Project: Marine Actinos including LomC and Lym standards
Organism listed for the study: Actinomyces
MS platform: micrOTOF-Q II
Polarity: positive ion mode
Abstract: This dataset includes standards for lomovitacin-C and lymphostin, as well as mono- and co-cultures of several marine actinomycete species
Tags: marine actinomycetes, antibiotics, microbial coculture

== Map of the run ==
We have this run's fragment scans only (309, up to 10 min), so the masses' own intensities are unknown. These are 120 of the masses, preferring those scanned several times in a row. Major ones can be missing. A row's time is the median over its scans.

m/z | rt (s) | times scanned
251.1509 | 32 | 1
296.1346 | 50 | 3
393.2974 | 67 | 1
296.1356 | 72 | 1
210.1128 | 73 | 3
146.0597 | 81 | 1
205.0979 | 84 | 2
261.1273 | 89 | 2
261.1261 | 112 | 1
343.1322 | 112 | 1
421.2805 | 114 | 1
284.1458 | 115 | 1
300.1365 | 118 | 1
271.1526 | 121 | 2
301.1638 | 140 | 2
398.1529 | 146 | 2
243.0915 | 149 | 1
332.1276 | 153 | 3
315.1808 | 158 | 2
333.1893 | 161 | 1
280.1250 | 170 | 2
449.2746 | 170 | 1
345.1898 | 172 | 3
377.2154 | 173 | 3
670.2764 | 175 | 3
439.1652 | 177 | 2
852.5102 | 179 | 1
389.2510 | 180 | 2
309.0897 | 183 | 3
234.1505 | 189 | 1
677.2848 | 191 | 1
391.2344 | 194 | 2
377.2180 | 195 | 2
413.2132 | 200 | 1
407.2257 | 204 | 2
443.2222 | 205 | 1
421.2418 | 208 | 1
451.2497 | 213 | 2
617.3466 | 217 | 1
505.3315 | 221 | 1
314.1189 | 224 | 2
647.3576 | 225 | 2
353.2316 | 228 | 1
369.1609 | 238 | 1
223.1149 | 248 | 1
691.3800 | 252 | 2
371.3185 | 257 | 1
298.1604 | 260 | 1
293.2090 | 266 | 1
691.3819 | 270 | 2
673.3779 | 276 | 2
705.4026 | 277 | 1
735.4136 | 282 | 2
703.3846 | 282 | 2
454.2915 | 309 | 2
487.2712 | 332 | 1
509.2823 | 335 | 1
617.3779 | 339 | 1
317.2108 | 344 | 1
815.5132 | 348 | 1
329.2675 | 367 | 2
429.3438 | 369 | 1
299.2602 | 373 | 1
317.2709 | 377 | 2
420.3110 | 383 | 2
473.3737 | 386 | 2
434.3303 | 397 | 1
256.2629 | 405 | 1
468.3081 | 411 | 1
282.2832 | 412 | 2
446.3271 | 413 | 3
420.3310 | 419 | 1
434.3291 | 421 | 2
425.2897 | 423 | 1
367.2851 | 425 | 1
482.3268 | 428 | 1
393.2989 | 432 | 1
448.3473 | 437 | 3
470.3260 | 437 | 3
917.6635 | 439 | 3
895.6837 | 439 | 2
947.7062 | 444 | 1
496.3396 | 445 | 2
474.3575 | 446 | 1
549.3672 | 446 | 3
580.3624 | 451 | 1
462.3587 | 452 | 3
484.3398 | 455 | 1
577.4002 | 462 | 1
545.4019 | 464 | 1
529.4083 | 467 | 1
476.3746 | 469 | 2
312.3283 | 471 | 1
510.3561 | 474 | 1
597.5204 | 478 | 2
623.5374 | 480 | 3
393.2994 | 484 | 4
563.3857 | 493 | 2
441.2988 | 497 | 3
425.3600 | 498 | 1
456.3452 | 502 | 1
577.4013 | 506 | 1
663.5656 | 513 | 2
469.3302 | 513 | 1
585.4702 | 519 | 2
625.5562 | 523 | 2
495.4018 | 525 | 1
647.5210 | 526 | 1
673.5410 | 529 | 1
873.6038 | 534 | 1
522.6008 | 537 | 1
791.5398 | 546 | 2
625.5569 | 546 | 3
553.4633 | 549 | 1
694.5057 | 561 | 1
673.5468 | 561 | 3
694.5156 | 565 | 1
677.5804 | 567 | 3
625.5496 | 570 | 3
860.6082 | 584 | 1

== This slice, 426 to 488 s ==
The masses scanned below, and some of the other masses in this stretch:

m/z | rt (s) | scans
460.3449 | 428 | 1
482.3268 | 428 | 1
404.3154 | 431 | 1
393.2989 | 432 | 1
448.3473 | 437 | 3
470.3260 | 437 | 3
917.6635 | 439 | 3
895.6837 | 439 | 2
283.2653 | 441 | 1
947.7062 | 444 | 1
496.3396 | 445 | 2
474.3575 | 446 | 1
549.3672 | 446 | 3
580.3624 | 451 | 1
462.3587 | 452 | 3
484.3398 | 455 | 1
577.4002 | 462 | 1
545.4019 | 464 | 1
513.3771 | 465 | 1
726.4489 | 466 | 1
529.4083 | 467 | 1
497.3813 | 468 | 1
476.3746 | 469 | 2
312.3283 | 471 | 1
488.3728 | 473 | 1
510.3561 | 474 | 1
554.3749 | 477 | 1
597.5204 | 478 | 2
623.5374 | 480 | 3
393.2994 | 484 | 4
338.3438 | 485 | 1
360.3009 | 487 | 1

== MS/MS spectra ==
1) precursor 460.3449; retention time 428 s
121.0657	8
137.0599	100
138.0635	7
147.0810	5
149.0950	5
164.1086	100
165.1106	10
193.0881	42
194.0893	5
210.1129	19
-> Best ion formula, uncertain: C28H46NO4+. Estimated probability 0.80.
Peaks:
- 121.0657 C8H9O+
- 137.0599 C8H9O2+
- 147.0810 C10H11O+
- 149.0950 C10H13O+
- 164.1086 C10H14NO+
- 210.1129 C11H16NO3+

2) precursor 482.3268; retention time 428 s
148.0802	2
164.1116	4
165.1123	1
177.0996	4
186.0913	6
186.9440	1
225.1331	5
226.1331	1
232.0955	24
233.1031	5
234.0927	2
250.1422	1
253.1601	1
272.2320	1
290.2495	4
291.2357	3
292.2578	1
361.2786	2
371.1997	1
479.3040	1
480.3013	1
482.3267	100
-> Best ion formula, uncertain: C28H45NNaO4+. This ion alone may not settle the call. Estimated probability 0.78.
Peaks:
- 253.1601 C18H21O+
- 272.2320 C17H31NNa+
- 290.2495 C19H32NO+ (C9H13NaO3 lost)
- 482.3267 C28H45NNaO4+ (precursor)

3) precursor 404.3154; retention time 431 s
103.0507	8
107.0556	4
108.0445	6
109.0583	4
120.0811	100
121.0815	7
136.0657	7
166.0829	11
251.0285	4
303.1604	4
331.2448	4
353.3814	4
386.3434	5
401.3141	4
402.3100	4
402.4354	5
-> No confident formula. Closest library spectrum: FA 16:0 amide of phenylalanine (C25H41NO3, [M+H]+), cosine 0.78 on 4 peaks; too weak to name it.

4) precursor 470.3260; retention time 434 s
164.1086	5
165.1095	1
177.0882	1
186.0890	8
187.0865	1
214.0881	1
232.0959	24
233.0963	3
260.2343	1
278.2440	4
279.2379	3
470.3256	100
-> Tentatively N-palmitoyl-alpha,O-dimethyl-tyrosine, CCCCCCCCCCCCCCCC(=O)NC(C)(Cc1ccc(OC)cc1)C(=O)O or a related isomer (C27H45NO4, [M+Na]+). Estimated probability 0.66. Likely class: Carboxylic acids and derivatives. This ion alone may not settle the call.
Peaks:
- 164.1086 C10H14NO+
- 186.0890 C10H13NNaO+
- 214.0881 C13H12NO2+
- 260.2343 C16H31NNa+
- 278.2440 C16H33NNaO+ (C11H12O3 lost)
- 470.3256 C27H45NNaO4+ (precursor)

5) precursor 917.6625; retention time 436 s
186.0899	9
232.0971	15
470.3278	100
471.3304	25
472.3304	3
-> Comes out with scan 4, and together they fit one molecule, C27H45NO4, as [M+Na]+ there and [2M+Na]+ here. Tentatively N-palmitoyl-alpha,O-dimethyl-tyrosine, CCCCCCCCCCCCCCCC(=O)NC(C)(Cc1ccc(OC)cc1)C(=O)O or a related isomer (C27H45NO4, [2M+Na]+). Estimated probability 0.65. Likely class: Carboxylic acids and derivatives. This ion alone may not settle the call.

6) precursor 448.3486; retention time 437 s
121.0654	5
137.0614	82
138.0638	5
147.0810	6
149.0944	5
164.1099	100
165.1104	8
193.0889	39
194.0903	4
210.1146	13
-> Comes out with scan 4, and together they fit one molecule, C27H45NO4, as [M+Na]+ there and [M+H]+ here. So this ion is probably C27H46NO4+.
Peaks:
- 121.0654 C8H9O+
- 137.0614 C8H9O2+
- 147.0810 C10H11O+
- 149.0944 C10H13O+
- 210.1146 C11H16NO3+

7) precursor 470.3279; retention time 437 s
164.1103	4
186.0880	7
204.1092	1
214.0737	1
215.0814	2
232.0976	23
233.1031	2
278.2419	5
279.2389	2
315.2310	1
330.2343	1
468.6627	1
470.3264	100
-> Tentatively N-palmitoyl-alpha,O-dimethyl-tyrosine, CCCCCCCCCCCCCCCC(=O)NC(C)(Cc1ccc(OC)cc1)C(=O)O or a related isomer (C27H45NO4, [M+Na]+). Estimated probability 0.66. Likely class: Carboxylic acids and derivatives. This ion alone may not settle the call.
Peaks:
- 186.0880 C10H13NNaO+
- 232.0976 C13H14NO3+
- 470.3264 C27H45NNaO4+ (precursor)

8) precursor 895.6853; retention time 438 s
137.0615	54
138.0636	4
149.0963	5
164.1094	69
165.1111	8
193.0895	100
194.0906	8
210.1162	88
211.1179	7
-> Tentatively N-palmitoyl-alpha,O-dimethyl-tyrosine, CCCCCCCCCCCCCCCC(=O)NC(C)(Cc1ccc(OC)cc1)C(=O)O or a related isomer (C27H45NO4, [2M+H]+). Estimated probability 0.56. Likely class: Carboxylic acids and derivatives. This ion alone may not settle the call.
Peaks:
- 137.0615 C8H9O2+
- 149.0963 C10H13O+

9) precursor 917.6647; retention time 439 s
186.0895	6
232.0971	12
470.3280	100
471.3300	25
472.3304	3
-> Appears at about the same time as scan 4, and the two masses fit one molecule, C27H45NO4, as [M+Na]+ there and [2M+Na]+ here. Tentatively N-palmitoyl-alpha,O-dimethyl-tyrosine, CCCCCCCCCCCCCCCC(=O)NC(C)(Cc1ccc(OC)cc1)C(=O)O or a related isomer (C27H45NO4, [2M+Na]+). Estimated probability 0.65. Likely class: Carboxylic acids and derivatives. This ion alone may not settle the call.

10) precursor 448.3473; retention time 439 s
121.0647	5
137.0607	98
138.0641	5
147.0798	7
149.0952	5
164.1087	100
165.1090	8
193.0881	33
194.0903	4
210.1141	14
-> Elutes with scan 4, and the two masses fit one molecule, C27H45NO4, as [M+Na]+ there and [M+H]+ here. That would make the ion C27H46NO4+.
Peaks:
- 121.0647 C8H9O+
- 137.0607 C8H9O2+
- 147.0798 C10H11O+
- 149.0952 C10H13O+
- 164.1087 C10H14NO+
- 210.1141 C11H16NO3+

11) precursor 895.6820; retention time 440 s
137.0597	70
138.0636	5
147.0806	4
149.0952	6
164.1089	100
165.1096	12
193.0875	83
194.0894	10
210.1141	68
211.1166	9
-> Tentatively N-palmitoyl-alpha,O-dimethyl-tyrosine, CCCCCCCCCCCCCCCC(=O)NC(C)(Cc1ccc(OC)cc1)C(=O)O or a related isomer (C27H45NO4, [2M+H]+). Estimated probability 0.58. Likely class: Carboxylic acids and derivatives. This ion alone may not settle the call.
Peaks:
- 137.0597 C8H9O2+
- 149.0952 C10H13O+
- 164.1089 C10H14NO+
- 193.0875 C11H13O3+
- 210.1141 C11H16NO3+

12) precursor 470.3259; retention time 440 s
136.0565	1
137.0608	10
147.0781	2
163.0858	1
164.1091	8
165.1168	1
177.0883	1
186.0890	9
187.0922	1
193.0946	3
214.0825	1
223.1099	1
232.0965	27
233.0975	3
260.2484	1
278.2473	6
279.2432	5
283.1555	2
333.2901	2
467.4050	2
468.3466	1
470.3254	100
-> Tentatively N-palmitoyl-alpha,O-dimethyl-tyrosine, CCCCCCCCCCCCCCCC(=O)NC(C)(Cc1ccc(OC)cc1)C(=O)O or a related isomer (C27H45NO4, [M+Na]+). Estimated probability 0.66. Likely class: Carboxylic acids and derivatives. This ion alone may not settle the call.
Peaks:
- 137.0608 C8H9O2+
- 147.0781 C8H12NaO+
- 164.1091 C10H14NO+
- 177.0883 C9H14NaO2+
- 186.0890 C10H13NNaO+
- 214.0825 C11H13NNaO2+
- 470.3254 C27H45NNaO4+ (precursor)

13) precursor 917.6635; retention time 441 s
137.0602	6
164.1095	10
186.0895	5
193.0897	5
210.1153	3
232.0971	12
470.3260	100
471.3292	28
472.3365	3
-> Comes out with scan 4, and together they fit one molecule, C27H45NO4, as [M+Na]+ there and [2M+Na]+ here. Tentatively N-palmitoyl-alpha,O-dimethyl-tyrosine, CCCCCCCCCCCCCCCC(=O)NC(C)(Cc1ccc(OC)cc1)C(=O)O or a related isomer (C27H45NO4, [2M+Na]+). Estimated probability 0.65. Likely class: Carboxylic acids and derivatives. This ion alone may not settle the call.
Peaks:
- 137.0602 C8H9O2+

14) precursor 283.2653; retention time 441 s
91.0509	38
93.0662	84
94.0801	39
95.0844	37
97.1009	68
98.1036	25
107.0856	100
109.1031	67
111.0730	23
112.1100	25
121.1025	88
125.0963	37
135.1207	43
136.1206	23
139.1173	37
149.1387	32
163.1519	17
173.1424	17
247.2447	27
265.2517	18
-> C18H35O2+; most likely C18H34O2 as [M+H]+. No structure assigned. Estimated probability 0.82.
Peaks:
- 95.0844 C7H11+ (C11H24O2 lost)
- 97.1009 C7H13+ (C11H22O2 lost)
- 107.0856 C8H11+
- 109.1031 C8H13+ (C10H22O2 lost)
- 121.1025 C9H13+
- 125.0963 C8H13O+ (C10H22O lost)
- 247.2447 C18H31+ (2 H2O lost)
- 265.2517 C18H33O+ (H2O lost)

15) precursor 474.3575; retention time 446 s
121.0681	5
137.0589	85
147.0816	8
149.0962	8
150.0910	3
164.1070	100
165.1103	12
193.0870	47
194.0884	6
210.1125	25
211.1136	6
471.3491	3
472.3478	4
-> Best ion formula, uncertain: C29H48NO4+. Estimated probability 0.57.
Peaks:
- 137.0589 C8H9O2+
- 147.0816 C10H11O+
- 149.0962 C10H13O+
- 164.1070 C10H14NO+
- 193.0870 C11H13O3+
- 210.1125 C11H16NO3+

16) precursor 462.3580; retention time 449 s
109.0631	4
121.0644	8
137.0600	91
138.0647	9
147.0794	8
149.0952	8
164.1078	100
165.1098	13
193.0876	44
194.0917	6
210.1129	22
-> Composition C28H48NO4+; not identified further. Estimated probability 0.95. Likely class: Carboxylic acids and derivatives.
Peaks:
- 109.0631 C7H9O+
- 121.0644 C8H9O+
- 137.0600 C8H9O2+
- 147.0794 C10H11O+
- 149.0952 C10H13O+
- 164.1078 C10H14NO+
- 193.0876 C11H13O3+
- 210.1129 C11H16NO3+

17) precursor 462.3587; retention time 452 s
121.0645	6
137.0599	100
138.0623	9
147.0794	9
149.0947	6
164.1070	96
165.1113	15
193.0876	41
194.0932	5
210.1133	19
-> Composition C28H48NO4+; not identified further. Estimated probability 0.95. Likely class: Carboxylic acids and derivatives.
Peaks:
- 121.0645 C8H9O+
- 137.0599 C8H9O2+
- 147.0794 C10H11O+
- 149.0947 C10H13O+
- 164.1070 C10H14NO+
- 193.0876 C11H13O3+
- 210.1133 C11H16NO3+

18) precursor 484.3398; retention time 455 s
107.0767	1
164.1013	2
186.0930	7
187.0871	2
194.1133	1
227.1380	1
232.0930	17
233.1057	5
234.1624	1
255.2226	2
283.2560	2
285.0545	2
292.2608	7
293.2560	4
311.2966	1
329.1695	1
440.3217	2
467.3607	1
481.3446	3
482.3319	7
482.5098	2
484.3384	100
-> C28H47NNaO4+; most likely C28H47NO4 as [M+Na]+. No structure assigned. Estimated probability 0.89. Likely class: Carboxylic acids and derivatives. This ion alone may not settle the call.
Peaks:
- 186.0930 C12H12NO+
- 194.1133 C9H17NNaO2+
- 232.0930 C11H15NNaO3+
- 311.2966 C20H39O2+ (C8H8NNaO2 lost)
- 329.1695 C18H26NaO4+ (C10H21N lost)

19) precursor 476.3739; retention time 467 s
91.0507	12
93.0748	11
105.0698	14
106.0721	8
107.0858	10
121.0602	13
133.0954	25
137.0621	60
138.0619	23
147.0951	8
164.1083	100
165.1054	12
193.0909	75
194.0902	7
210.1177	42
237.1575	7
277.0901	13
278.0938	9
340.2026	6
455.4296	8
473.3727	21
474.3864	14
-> Best ion formula, uncertain: C29H50NO4+. This scan alone may not settle the call. Much of the strong signal is not assigned to this ion.

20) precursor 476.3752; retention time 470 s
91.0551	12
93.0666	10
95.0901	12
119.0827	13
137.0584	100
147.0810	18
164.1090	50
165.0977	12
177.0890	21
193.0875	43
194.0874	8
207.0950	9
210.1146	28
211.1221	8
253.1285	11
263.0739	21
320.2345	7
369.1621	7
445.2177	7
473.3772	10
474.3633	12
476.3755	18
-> Best ion formula, uncertain: C29H50NO4+. Estimated probability 0.80.
Peaks:
- 91.0551 C7H7+
- 137.0584 C8H9O2+
- 147.0810 C10H11O+
- 164.1090 C10H14NO+
- 193.0875 C11H13O3+
- 210.1146 C11H16NO3+
- 476.3755 C29H50NO4+ (precursor)

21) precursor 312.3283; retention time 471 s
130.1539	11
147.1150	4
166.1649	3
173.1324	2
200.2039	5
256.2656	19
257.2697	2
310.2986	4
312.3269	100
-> Best ion formula, uncertain: C20H42NO+.

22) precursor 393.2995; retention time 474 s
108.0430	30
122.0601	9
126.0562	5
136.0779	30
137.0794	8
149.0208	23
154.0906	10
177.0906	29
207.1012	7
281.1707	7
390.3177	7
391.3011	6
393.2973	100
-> Best ion formula, uncertain: C22H42NaO4+. This scan alone may not settle the call.

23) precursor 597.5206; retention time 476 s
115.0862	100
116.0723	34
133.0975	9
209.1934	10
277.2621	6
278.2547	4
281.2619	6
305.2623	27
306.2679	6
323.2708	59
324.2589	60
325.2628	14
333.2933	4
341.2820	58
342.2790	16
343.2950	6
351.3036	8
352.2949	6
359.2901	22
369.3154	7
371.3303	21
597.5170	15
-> C35H69N2O5+; most likely C35H68N2O5 as [M+H]+. No structure assigned. Estimated probability 0.98. Likely class: Carboxylic acids and derivatives.
Peaks:
- 115.0862 C5H11N2O+
- 116.0723 C5H10NO2+
- 133.0975 C5H13N2O2+
- 277.2621 C18H33N2+
- 281.2619 C17H33N2O+
- 305.2623 C19H33N2O+
- 341.2820 C19H37N2O3+
- 343.2950 C19H39N2O3+
- 351.3036 C21H39N2O2+
- 359.2901 C19H39N2O4+
- 369.3154 C21H41N2O3+
- 371.3303 C21H43N2O3+
- 597.5170 C35H69N2O5+ (precursor)
Possible structures for C35H68N2O5 [M+H]+ (probability):
- CCCCCCCCCCCCCCCC(=O)OC(CCCCCCCCCCC)CC(=O)NC(CCCN)C(=O)O (in silico) 19%
- CCCCCCCCCCCCCCCC(=O)OC(CCCCCC)CCCCCCC(=O)NC(CCCN)C(=O)O 4%
- CCCCCCCCCCCCCCCC(=O)NCCCC(NC(=O)CC(O)CCCCCCCCCCC)C(=O)O (in silico) 3%
- not listed 74%

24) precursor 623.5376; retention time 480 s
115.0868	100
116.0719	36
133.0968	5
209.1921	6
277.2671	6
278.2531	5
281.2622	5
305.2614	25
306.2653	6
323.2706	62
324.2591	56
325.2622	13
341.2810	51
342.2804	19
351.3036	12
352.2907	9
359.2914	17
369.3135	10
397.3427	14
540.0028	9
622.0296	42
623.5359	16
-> C37H71N2O5+; most likely C37H70N2O5 as [M+H]+. No structure assigned. Estimated probability 0.98. Likely class: Carboxylic acids and derivatives.
Peaks:
- 115.0868 C5H11N2O+
- 116.0719 C5H10NO2+
- 133.0968 C5H13N2O2+
- 209.1921 C14H25O+
- 277.2671 C18H33N2+
- 281.2622 C17H33N2O+
- 305.2614 C19H33N2O+
- 342.2804 C23H36NO+
- 351.3036 C21H39N2O2+
- 359.2914 C19H39N2O4+
- 369.3135 C21H41N2O3+
- 397.3427 C23H45N2O3+
- 623.5359 C37H71N2O5+ (precursor)
Possible structures for C37H70N2O5 [M+H]+ (probability):
- CCCCCCCCC=CCCCCCCCC(=O)OC(CCCCCC)CCCCCCC(=O)NC(CCCN)C(=O)O 16%
- CCCCCCCCC=CCCCCCCCC(=O)OC(CCCCCCC)CCCCCC(=O)NC(CCCN)C(=O)O (in silico) 3%
- not listed 81%

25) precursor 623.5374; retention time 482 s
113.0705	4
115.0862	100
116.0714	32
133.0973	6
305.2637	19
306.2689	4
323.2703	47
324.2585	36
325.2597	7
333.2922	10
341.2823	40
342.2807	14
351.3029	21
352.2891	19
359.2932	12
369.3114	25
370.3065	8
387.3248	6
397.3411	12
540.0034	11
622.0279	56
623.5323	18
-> C37H71N2O5+; most likely C37H70N2O5 as [M+H]+. No structure assigned. Estimated probability 0.98. Likely class: Carboxylic acids and derivatives.
Peaks:
- 113.0705 C5H9N2O+
- 115.0862 C5H11N2O+
- 116.0714 C5H10NO2+
- 133.0973 C5H13N2O2+
- 333.2922 C21H37N2O+
- 342.2807 C23H36NO+
- 351.3029 C21H39N2O2+
- 352.2891 C21H38NO3+
- 359.2932 C19H39N2O4+
- 369.3114 C21H41N2O3+
- 387.3248 C21H43N2O4+
- 397.3411 C23H45N2O3+
- 623.5323 C37H71N2O5+ (precursor)
Possible structures for C37H70N2O5 [M+H]+ (probability):
- CCCCCCCCC=CCCCCCCCC(=O)OC(CCCCCC)CCCCCCC(=O)NC(CCCN)C(=O)O 16%
- CCCCCCCCC=CCCCCCCCC(=O)OC(CCCCCCC)CCCCCC(=O)NC(CCCN)C(=O)O (in silico) 3%
- not listed 81%

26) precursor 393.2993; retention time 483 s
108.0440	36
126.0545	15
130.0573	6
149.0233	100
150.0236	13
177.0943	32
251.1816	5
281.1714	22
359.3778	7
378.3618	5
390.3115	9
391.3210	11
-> Best ion formula, uncertain: C22H42NaO4+.

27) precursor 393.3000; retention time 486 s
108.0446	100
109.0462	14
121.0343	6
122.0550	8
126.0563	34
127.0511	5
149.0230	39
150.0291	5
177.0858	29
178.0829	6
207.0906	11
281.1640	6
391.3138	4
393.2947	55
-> Best ion formula, uncertain: C22H42NaO4+. This scan alone may not settle the call. Much of the strong signal is not assigned to this ion.

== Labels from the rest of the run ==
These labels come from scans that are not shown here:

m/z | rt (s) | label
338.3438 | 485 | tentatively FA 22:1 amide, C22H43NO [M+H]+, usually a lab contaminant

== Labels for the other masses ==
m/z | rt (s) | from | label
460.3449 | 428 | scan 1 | tentatively C28H46NO4+
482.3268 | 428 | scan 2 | tentatively C28H45NNaO4+
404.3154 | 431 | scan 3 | no label
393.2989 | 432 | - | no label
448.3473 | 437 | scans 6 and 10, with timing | probably [M+H]+ of the molecule that gives 470.3260 (tentatively N-palmitoyl-alpha,O-dimethyl-tyrosine or an isomer)
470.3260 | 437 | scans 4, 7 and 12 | tentatively N-palmitoyl-alpha,O-dimethyl-tyrosine or an isomer, C27H45NO4 [M+Na]+
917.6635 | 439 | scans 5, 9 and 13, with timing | probably [2M+Na]+ of the molecule that gives 470.3260 (tentatively N-palmitoyl-alpha,O-dimethyl-tyrosine or an isomer)
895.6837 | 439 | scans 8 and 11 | tentatively N-palmitoyl-alpha,O-dimethyl-tyrosine or an isomer, C27H45NO4 [2M+H]+
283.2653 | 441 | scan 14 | probably C18H34O2 [M+H]+
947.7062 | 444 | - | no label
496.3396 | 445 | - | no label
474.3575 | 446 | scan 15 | tentatively C29H48NO4+
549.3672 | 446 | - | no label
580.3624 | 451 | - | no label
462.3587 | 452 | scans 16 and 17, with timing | probably [M+H]+ of the molecule that gives 484.3398 (C28H47NO4)
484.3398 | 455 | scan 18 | probably C28H47NO4 [M+Na]+
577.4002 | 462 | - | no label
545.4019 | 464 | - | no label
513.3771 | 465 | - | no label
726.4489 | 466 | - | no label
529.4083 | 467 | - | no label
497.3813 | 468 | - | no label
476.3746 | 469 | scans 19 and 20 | tentatively C29H50NO4+ (the spectrum may be mixed)
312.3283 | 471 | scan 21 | tentatively C20H42NO+
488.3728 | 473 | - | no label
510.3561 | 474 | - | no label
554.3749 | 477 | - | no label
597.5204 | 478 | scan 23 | probably C35H68N2O5 [M+H]+
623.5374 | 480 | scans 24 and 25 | probably C37H70N2O5 [M+H]+
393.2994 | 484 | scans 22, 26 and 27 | tentatively C22H42NaO4+
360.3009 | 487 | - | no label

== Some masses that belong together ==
- At 437 s, 3 masses probably come from one molecule, tentatively N-palmitoyl-alpha,O-dimethyl-tyrosine or an isomer (C27H45NO4): 470.3260 [M+Na]+, 448.3473 [M+H]+ and 917.6635 [2M+Na]+.
- At 455 s, 2 masses probably come from one molecule, C28H47NO4: 484.3398 [M+Na]+ and 462.3587 [M+H]+.